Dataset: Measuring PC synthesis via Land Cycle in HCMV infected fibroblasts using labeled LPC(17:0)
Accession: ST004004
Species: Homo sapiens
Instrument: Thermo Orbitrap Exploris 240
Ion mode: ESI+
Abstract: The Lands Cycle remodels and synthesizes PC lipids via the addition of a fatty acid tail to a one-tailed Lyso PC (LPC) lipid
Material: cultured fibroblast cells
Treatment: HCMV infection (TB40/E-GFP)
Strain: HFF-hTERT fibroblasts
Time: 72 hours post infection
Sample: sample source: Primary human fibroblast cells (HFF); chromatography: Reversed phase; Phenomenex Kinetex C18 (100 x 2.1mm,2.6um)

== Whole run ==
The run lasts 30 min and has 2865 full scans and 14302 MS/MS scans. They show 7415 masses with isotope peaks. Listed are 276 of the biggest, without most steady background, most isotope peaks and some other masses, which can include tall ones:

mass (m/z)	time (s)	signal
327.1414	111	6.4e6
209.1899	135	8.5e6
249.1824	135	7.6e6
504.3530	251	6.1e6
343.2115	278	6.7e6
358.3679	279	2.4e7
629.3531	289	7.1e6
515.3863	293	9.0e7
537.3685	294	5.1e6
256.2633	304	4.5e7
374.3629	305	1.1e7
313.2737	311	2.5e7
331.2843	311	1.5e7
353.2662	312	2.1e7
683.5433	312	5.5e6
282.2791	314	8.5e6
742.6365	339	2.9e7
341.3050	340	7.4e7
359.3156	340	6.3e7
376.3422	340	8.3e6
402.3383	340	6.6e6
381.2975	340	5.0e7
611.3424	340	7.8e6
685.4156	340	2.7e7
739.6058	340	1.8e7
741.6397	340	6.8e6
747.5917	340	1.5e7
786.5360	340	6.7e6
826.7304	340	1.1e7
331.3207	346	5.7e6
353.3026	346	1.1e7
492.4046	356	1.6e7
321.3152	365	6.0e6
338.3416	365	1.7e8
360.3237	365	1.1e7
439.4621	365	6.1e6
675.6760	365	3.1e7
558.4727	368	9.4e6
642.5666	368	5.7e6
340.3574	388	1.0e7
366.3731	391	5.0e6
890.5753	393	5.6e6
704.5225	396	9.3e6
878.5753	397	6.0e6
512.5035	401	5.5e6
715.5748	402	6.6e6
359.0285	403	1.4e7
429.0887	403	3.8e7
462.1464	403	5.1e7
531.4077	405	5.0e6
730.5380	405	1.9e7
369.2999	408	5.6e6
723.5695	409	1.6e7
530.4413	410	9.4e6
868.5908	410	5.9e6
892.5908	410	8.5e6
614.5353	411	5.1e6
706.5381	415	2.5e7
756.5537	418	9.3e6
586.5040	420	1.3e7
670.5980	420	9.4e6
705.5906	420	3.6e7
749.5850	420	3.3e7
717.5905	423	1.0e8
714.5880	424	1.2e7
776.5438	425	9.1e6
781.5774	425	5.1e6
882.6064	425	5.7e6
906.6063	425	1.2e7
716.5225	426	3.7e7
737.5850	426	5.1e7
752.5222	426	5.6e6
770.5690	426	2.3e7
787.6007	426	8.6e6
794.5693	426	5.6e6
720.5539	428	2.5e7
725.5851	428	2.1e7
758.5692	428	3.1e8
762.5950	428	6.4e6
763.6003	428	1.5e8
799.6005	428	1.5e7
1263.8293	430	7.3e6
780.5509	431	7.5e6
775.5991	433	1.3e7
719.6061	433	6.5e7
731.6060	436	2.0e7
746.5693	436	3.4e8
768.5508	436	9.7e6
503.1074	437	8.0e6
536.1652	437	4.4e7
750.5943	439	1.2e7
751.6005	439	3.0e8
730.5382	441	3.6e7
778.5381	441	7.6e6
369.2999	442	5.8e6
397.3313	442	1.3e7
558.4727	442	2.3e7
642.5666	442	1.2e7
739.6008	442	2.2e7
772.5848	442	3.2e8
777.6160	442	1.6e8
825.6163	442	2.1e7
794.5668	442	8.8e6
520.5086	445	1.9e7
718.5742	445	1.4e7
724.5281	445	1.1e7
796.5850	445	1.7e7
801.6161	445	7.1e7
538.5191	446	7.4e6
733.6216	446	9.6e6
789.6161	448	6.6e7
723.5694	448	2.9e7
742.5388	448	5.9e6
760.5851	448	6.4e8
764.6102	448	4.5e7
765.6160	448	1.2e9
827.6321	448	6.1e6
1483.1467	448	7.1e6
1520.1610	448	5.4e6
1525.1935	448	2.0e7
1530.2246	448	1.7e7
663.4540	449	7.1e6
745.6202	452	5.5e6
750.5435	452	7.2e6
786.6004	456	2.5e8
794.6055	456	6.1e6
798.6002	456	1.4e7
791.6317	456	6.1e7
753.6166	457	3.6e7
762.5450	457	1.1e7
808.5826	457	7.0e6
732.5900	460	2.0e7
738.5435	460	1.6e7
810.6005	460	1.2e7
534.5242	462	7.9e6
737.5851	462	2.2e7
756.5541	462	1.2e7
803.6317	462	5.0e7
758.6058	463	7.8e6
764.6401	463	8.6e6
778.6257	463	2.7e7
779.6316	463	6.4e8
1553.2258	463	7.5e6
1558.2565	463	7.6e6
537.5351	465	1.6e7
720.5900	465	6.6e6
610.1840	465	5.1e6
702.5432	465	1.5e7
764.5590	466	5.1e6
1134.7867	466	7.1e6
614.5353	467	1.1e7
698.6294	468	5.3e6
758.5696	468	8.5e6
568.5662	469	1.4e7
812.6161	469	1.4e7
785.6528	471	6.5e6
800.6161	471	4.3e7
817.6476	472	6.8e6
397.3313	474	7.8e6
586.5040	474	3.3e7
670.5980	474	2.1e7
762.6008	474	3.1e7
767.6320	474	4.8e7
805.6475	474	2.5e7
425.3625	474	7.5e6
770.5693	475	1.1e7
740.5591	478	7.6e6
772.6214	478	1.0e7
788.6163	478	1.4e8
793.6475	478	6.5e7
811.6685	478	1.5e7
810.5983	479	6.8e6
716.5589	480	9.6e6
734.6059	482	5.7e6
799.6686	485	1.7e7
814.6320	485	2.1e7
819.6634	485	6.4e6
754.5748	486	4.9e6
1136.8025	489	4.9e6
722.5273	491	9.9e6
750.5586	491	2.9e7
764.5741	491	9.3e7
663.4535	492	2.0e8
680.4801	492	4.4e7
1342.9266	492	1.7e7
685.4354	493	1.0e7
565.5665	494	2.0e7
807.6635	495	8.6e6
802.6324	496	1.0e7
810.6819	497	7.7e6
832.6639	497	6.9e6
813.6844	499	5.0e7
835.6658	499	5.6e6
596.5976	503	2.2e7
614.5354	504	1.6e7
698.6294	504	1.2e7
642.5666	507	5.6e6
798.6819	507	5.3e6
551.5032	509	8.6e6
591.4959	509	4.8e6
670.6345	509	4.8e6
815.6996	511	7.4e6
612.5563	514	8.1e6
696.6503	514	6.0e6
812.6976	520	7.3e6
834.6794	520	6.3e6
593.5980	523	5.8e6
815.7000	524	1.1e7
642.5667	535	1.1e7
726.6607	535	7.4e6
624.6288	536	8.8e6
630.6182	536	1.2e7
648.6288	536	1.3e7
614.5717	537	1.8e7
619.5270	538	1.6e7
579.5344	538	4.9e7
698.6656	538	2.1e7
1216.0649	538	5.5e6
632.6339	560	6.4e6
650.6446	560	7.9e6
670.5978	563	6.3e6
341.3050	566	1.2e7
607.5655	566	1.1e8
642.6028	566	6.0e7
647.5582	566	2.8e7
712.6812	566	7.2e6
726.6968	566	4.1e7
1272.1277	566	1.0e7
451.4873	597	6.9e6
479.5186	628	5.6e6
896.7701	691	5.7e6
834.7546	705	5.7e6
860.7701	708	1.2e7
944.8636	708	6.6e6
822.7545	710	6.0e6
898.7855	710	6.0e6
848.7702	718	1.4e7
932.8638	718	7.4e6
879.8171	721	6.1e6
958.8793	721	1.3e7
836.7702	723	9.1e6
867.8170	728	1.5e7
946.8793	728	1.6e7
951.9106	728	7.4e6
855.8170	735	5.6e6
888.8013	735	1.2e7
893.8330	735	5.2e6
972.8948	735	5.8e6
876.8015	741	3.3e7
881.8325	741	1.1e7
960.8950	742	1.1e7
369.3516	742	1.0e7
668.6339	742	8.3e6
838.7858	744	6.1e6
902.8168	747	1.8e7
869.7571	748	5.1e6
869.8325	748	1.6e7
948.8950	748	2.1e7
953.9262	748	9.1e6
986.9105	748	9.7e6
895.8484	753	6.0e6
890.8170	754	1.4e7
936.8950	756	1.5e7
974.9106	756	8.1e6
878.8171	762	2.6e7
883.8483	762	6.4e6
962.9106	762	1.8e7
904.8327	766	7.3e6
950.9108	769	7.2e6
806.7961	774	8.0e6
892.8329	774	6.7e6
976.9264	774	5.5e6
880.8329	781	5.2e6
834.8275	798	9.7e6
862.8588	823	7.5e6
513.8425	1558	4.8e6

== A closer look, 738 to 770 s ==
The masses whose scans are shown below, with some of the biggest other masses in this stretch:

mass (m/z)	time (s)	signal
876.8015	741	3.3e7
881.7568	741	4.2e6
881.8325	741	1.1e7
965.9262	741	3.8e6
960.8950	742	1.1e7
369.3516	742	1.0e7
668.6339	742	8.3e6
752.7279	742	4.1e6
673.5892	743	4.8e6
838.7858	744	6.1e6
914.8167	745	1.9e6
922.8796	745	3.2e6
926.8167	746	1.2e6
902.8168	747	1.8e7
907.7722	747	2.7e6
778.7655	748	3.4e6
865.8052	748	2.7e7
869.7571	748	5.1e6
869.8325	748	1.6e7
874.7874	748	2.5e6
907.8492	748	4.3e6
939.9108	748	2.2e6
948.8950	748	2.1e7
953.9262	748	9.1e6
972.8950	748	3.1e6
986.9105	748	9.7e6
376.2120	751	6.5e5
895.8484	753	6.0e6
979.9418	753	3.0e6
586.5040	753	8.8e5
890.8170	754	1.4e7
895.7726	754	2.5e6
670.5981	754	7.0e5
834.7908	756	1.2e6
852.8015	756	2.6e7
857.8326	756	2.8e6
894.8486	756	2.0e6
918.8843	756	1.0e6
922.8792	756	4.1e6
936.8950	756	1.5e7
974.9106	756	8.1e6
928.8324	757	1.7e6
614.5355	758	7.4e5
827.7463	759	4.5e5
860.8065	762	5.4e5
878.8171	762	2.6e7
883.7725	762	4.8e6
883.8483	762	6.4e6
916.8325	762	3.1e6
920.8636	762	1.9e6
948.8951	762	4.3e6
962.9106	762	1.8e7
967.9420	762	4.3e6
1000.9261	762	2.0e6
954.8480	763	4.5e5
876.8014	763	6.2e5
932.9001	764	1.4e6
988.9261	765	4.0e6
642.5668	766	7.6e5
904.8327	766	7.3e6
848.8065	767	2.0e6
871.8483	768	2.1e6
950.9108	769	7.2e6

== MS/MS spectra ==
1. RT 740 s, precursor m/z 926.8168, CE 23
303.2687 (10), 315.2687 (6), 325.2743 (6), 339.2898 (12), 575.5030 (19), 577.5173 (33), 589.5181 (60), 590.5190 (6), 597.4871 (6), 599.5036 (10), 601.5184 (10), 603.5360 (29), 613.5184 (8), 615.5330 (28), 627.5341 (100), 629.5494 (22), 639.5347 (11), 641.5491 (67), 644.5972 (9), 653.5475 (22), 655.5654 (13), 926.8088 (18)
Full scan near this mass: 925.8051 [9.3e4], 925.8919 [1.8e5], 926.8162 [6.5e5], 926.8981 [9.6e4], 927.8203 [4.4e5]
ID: Level 3: TG 56:5 | C59H104O6 | [M+NH4]+.
Fragment ions: m/z 926.8088 C59H108NO6+ precursor; m/z 655.5654 C43H75O4+; m/z 644.5972 C42H78NO3+; m/z 641.5491 C42H73O4+; m/z 639.5347 C42H71O4+; m/z 629.5494 C41H73O4+; m/z 627.5341 C41H71O4+; m/z 615.5330 C40H71O4+; m/z 613.5184 C40H69O4+; m/z 603.5360 C39H71O4+; m/z 601.5184 C39H69O4+; m/z 599.5036 C39H67O4+; m/z 597.4871 C39H65O4+; m/z 589.5181 C38H69O4+; m/z 577.5173 C37H69O4+; m/z 575.5030 C37H67O4+; m/z 339.2898 C21H39O3+; m/z 325.2743 C20H37O3+; m/z 315.2687 C22H35O+; m/z 303.2687 C21H35O+

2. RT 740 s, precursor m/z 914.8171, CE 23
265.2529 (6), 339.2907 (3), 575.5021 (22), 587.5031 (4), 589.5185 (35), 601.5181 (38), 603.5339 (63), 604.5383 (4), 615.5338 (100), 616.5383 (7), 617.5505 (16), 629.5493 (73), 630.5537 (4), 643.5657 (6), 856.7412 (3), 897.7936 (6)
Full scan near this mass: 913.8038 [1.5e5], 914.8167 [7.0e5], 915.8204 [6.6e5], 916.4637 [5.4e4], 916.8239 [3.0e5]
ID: triacylglycerol; TG 55:4; C58H104O6; [M+NH4]+.
Fragment ions: m/z 643.5657 C42H75O4+; m/z 629.5493 C41H73O4+; m/z 617.5505 C40H73O4+; m/z 615.5338 C40H71O4+; m/z 603.5339 C39H71O4+; m/z 601.5181 C39H69O4+; m/z 589.5185 C38H69O4+; m/z 575.5021 C37H67O4+; m/z 265.2529 C18H33O+

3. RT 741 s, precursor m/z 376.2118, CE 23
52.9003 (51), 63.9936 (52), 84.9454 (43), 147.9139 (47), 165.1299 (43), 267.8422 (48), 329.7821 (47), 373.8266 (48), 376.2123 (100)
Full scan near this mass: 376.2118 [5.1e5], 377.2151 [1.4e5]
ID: Ion formula probably C21H30NO5+. This scan alone may not settle the call. Much of the strong signal is not assigned to this ion.

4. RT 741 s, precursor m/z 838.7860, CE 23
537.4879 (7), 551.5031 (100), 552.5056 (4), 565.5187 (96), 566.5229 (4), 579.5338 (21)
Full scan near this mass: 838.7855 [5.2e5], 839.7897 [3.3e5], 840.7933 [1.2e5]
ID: Level 3: TG 49:0 | C52H100O6 | [M+NH4]+.
Fragment ions: m/z 579.5338 C37H71O4+; m/z 565.5187 C36H69O4+; m/z 551.5031 C35H67O4+; m/z 537.4879 C34H65O4+

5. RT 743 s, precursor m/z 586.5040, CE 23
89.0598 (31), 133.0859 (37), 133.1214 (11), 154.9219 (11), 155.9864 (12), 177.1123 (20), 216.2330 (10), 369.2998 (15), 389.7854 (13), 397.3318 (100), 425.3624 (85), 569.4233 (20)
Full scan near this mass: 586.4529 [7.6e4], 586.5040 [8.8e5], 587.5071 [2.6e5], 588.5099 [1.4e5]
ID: Ion formula probably C34H68NO6+.
Fragment ions: m/z 425.3624 C26H49O4+; m/z 397.3318 C24H45O4+; m/z 369.2998 C22H41O4+; m/z 216.2330 C13H30NO+; m/z 133.1214 C7H17O2+

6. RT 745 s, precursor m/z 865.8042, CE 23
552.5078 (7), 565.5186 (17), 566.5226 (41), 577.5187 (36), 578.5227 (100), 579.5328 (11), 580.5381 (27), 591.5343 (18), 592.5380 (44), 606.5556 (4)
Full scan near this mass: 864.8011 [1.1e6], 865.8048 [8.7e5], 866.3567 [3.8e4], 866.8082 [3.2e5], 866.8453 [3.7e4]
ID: Ion formula C54H106NO6+; adduct and structure open. The selected precursor is its M+1 isotope peak.

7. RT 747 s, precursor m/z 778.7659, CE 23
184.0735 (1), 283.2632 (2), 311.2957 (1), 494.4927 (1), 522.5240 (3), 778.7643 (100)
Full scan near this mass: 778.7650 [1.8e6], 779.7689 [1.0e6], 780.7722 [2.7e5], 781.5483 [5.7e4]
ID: Ion formula probably C50H100NO4+. Confidence 0.53.
Fragment ions: m/z 778.7643 C50H100NO4+ precursor; m/z 522.5240 C34H68NO2+; m/z 494.4927 C32H64NO2+; m/z 283.2632 C18H35O2+

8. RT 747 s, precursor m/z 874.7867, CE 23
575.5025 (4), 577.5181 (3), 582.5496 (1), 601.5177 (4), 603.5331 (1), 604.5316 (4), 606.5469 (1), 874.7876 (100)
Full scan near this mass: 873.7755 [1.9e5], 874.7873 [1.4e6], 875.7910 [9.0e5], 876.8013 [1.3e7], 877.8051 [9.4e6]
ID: Ion formula C55H104NO6+; adduct and structure open. Confidence 1.00. Class: Glycerolipids.
Fragment ions: m/z 874.7876 C55H104NO6+ precursor; m/z 606.5469 C38H72NO4+; m/z 603.5331 C39H71O4+; m/z 601.5177 C39H69O4+; m/z 577.5181 C37H69O4+; m/z 575.5025 C37H67O4+

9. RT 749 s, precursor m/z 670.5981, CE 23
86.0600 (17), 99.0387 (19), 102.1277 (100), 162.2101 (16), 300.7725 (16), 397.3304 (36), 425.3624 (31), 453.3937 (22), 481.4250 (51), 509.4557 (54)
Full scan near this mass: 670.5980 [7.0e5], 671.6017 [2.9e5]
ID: Ion formula C40H80NO6+; adduct and structure open. Confidence 0.99. Class: Glycerolipids.
Fragment ions: m/z 509.4557 C32H61O4+; m/z 481.4250 C30H57O4+; m/z 453.3937 C28H53O4+; m/z 425.3624 C26H49O4+; m/z 397.3304 C24H45O4+

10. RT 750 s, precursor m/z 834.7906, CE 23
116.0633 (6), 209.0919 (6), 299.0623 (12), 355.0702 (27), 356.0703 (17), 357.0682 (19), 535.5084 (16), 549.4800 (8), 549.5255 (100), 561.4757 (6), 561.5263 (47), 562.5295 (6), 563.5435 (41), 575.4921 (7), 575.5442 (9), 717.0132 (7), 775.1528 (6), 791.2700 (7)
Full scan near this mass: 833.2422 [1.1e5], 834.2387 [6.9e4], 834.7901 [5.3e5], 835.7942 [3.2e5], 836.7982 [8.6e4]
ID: Ion formula probably C53H104NO5+.

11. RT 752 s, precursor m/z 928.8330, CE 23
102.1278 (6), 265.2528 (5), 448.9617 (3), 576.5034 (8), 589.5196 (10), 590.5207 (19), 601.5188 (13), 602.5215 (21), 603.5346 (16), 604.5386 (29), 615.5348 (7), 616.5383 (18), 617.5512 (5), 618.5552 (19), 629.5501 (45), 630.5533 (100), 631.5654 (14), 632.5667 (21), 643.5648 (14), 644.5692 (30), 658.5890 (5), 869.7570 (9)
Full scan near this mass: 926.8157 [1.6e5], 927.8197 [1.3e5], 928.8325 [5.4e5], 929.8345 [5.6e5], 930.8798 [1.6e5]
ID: Ion formula C59H110NO6+; adduct and structure open.

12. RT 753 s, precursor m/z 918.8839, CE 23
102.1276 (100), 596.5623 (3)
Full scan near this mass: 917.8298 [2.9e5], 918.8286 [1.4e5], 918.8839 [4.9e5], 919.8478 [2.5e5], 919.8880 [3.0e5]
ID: Ion formula probably C59H116NO5+. This ion alone may not settle the call. Confidence 0.81.
Fragment ions: m/z 102.1276 C6H16N+

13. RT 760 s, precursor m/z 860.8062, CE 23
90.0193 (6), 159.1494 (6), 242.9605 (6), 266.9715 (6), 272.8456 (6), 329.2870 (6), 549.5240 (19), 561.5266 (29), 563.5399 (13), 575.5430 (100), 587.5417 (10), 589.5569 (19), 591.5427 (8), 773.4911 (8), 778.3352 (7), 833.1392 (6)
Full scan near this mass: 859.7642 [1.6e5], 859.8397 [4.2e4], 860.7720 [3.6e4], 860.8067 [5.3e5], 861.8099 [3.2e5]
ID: Ion formula probably C55H106NO5+. This ion alone may not settle the call.

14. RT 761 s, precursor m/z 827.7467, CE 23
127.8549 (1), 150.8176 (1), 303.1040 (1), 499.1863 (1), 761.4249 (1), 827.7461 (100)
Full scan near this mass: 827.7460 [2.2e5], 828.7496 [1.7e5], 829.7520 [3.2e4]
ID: Ion formula probably C52H100NaO5+. This ion alone may not settle the call.

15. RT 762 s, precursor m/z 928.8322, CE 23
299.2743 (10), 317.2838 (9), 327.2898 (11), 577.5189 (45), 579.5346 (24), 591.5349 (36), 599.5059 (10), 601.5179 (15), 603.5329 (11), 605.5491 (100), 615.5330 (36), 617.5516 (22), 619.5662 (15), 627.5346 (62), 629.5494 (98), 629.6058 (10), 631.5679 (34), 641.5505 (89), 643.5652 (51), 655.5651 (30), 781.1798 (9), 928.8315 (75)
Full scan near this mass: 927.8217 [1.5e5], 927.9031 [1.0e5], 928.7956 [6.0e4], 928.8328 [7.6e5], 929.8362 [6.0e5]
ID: triacylglycerol; TG 56:4; C59H106O6; [M+NH4]+.
Fragment ions: m/z 928.8315 C59H110NO6+ precursor; m/z 655.5651 C43H75O4+; m/z 643.5652 C42H75O4+; m/z 641.5505 C42H73O4+; m/z 629.6058 C39H81O5+; m/z 629.5494 C41H73O4+; m/z 627.5346 C41H71O4+; m/z 619.5662 C40H75O4+; m/z 617.5516 C40H73O4+; m/z 615.5330 C40H71O4+; m/z 605.5491 C39H73O4+; m/z 603.5329 C39H71O4+; m/z 601.5179 C39H69O4+; m/z 591.5349 C38H71O4+; m/z 579.5346 C37H71O4+; m/z 577.5189 C37H69O4+; m/z 327.2898 C20H39O3+; m/z 317.2838 C22H37O+

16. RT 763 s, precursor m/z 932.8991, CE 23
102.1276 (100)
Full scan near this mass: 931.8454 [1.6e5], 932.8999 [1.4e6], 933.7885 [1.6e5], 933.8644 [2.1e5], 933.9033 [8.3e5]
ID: Ion formula probably C60H118NO5+. This ion alone may not settle the call. Confidence 0.80.
Fragment ions: m/z 102.1276 C6H16N+

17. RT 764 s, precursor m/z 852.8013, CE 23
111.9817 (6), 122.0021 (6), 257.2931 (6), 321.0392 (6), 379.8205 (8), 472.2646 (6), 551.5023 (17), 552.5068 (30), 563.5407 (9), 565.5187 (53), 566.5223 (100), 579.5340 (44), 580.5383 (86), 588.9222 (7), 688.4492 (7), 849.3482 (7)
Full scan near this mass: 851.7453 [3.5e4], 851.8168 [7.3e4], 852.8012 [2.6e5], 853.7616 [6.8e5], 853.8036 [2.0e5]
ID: triacylglycerol; TG 50:0; C53H102O6; [M+NH4]+.
Fragment ions: m/z 579.5340 C37H71O4+; m/z 565.5187 C36H69O4+; m/z 563.5407 C37H71O3+; m/z 551.5023 C35H67O4+

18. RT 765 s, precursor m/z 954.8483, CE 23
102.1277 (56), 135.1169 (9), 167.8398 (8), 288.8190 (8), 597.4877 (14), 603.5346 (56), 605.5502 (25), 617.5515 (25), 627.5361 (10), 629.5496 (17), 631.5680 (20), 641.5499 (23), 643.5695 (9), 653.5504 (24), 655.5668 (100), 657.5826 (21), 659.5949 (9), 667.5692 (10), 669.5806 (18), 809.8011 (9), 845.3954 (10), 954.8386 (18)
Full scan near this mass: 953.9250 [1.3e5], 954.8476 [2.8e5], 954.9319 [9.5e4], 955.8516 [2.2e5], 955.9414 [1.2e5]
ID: Ion formula C61H112NO6+; adduct and structure open. Confidence 0.99. Class: Glycerolipids.
Fragment ions: m/z 954.8386 C61H112NO6+ precursor; m/z 669.5806 C44H77O4+; m/z 657.5826 C43H77O4+; m/z 655.5668 C43H75O4+; m/z 653.5504 C43H73O4+; m/z 641.5499 C42H73O4+; m/z 629.5496 C41H73O4+; m/z 627.5361 C41H71O4+; m/z 617.5515 C40H73O4+; m/z 605.5502 C39H73O4+; m/z 603.5346 C39H71O4+; m/z 597.4877 C39H65O4+; m/z 135.1169 C10H15+

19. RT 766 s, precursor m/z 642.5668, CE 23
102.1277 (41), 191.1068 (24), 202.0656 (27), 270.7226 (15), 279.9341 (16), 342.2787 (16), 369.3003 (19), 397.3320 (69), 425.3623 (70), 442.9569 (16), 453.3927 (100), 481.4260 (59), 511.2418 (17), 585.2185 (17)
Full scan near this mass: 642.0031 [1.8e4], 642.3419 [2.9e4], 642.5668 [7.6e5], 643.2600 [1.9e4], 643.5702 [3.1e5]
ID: Ion formula C38H76NO6+; adduct and structure open. Confidence 1.00. Class: Glycerolipids.
Fragment ions: m/z 481.4260 C30H57O4+; m/z 453.3927 C28H53O4+; m/z 425.3623 C26H49O4+; m/z 397.3320 C24H45O4+; m/z 369.3003 C22H41O4+; m/z 342.2787 C23H36NO+; m/z 191.1068 C12H15O2+

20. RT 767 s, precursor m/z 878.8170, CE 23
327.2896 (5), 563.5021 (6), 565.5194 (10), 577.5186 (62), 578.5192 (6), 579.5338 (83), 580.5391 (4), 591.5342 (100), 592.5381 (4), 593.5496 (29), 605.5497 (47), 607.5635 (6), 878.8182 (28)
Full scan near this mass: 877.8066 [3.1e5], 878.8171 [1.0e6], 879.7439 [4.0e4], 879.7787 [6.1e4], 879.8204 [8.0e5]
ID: Level 3: TG 52:1 | C55H104O6 | [M+NH4]+.
Fragment ions: m/z 878.8182 C55H108NO6+ precursor; m/z 605.5497 C39H73O4+; m/z 593.5496 C38H73O4+; m/z 591.5342 C38H71O4+; m/z 579.5338 C37H71O4+; m/z 577.5186 C37H69O4+; m/z 565.5194 C36H69O4+; m/z 563.5021 C36H67O4+; m/z 327.2896 C20H39O3+

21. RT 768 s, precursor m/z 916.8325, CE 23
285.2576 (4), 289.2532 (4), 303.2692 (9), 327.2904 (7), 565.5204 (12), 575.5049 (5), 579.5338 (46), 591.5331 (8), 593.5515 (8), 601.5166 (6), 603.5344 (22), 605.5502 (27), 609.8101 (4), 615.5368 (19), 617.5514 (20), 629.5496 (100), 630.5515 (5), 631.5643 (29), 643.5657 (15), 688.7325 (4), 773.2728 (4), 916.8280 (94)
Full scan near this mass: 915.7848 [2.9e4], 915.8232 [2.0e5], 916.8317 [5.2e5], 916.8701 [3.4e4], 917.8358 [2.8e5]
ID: Level 3: TG 55:3 | C58H106O6 | [M+NH4]+.
Fragment ions: m/z 916.8280 C58H110NO6+ precursor; m/z 643.5657 C42H75O4+; m/z 631.5643 C41H75O4+; m/z 629.5496 C41H73O4+; m/z 617.5514 C40H73O4+; m/z 605.5502 C39H73O4+; m/z 603.5344 C39H71O4+; m/z 593.5515 C38H73O4+; m/z 591.5331 C38H71O4+; m/z 579.5338 C37H71O4+; m/z 565.5204 C36H69O4+; m/z 289.2532 C20H33O+

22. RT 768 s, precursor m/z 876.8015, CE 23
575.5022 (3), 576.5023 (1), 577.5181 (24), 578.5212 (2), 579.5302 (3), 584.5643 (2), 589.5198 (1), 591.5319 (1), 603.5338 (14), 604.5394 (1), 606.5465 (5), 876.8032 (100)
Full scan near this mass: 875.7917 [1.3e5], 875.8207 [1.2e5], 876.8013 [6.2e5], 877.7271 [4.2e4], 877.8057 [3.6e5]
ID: Ion formula C55H106NO6+; adduct and structure open. Confidence 1.00. Class: Glycerolipids.
Fragment ions: m/z 876.8032 C55H106NO6+ precursor; m/z 606.5465 C38H72NO4+; m/z 603.5338 C39H71O4+; m/z 577.5181 C37H69O4+; m/z 575.5022 C37H67O4+

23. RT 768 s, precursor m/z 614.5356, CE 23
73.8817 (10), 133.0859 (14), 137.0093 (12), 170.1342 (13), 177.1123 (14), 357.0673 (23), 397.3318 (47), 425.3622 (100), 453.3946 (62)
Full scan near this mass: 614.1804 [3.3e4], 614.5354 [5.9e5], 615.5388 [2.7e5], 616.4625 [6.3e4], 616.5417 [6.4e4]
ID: Likely formula C36H68O6 ([M+NH4]+, ion C36H72NO6+). Confidence 0.97. Class: Glycerolipids.
Fragment ions: m/z 453.3946 C28H53O4+; m/z 425.3622 C26H49O4+; m/z 397.3318 C24H45O4+

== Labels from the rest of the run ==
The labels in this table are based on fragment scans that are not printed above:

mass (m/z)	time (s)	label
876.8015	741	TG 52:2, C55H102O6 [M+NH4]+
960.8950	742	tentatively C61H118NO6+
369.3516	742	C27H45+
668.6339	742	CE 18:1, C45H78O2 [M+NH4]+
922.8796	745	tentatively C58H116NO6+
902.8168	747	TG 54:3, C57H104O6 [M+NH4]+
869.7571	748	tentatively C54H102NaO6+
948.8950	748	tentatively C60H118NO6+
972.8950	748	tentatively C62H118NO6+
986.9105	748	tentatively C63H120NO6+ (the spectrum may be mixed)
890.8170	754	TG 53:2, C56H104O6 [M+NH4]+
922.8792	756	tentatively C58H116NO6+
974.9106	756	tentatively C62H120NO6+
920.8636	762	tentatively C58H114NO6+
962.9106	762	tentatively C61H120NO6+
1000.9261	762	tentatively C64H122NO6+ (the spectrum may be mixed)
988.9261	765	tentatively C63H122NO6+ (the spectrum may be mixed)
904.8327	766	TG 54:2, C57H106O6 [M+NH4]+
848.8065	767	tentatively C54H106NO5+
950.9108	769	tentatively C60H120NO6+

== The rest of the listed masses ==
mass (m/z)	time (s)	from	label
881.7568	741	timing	probably [M+Na]+ of the molecule that gives 876.8015 (TG 52:2)
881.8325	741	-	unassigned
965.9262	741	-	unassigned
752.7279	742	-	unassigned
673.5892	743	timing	probably [M+Na]+ of the molecule that gives 668.6339 (CE 18:1)
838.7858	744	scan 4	TG 49:0, C52H100O6 [M+NH4]+
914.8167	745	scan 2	TG 55:4, C58H104O6 [M+NH4]+
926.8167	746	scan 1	TG 56:5, C59H104O6 [M+NH4]+
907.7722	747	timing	probably [M+Na]+ of the molecule that gives 902.8168 (TG 54:3)
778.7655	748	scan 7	tentatively C50H100NO4+
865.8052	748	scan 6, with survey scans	probably an isotope peak of 864.8015
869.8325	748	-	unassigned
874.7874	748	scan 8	C55H104NO6+
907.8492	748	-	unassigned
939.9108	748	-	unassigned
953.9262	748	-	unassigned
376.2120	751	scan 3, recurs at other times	tentatively C21H30NO5+ (the spectrum may be mixed) (perhaps background, or a peak's tail)
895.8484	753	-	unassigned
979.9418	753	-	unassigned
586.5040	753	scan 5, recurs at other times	tentatively C34H68NO6+ (perhaps background, or a peak's tail)
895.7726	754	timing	probably [M+Na]+ of the molecule that gives 890.8170 (TG 53:2)
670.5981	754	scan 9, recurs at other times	C40H80NO6+ (perhaps background, or a peak's tail)
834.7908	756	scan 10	tentatively C53H104NO5+
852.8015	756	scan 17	TG 50:0, C53H102O6 [M+NH4]+
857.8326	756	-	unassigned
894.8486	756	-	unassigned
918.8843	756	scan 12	tentatively C59H116NO5+
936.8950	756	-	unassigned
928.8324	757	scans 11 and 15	TG 56:4, C59H106O6 [M+NH4]+
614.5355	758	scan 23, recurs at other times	probably C36H68O6 [M+NH4]+ (perhaps background, or a peak's tail)
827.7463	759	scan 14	tentatively C52H100NaO5+
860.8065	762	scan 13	tentatively C55H106NO5+
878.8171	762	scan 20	TG 52:1, C55H104O6 [M+NH4]+
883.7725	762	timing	probably [M+Na]+ of the molecule that gives 878.8171 (TG 52:1)
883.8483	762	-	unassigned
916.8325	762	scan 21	TG 55:3, C58H106O6 [M+NH4]+
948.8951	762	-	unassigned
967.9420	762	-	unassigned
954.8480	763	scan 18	C61H112NO6+
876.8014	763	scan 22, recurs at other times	C55H106NO6+ (perhaps background, or a peak's tail)
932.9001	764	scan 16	tentatively C60H118NO5+
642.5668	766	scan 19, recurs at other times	C38H76NO6+ (perhaps background, or a peak's tail)
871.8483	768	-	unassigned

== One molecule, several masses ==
- At 741 s, 2 masses probably come from one molecule, TG 52:2 (C55H102O6): 876.8015 [M+NH4]+ and 881.7568 [M+Na]+.
- At 742 s, 2 masses probably come from one molecule, CE 18:1 (C45H78O2): 668.6339 [M+NH4]+ and 673.5892 [M+Na]+.
- At 747 s, 2 masses probably come from one molecule, TG 54:3 (C57H104O6): 902.8168 [M+NH4]+ and 907.7722 [M+Na]+.
- At 754 s, 2 masses probably come from one molecule, TG 53:2 (C56H104O6): 890.8170 [M+NH4]+ and 895.7726 [M+Na]+.
- At 762 s, 2 masses probably come from one molecule, TG 52:1 (C55H104O6): 878.8171 [M+NH4]+ and 883.7725 [M+Na]+.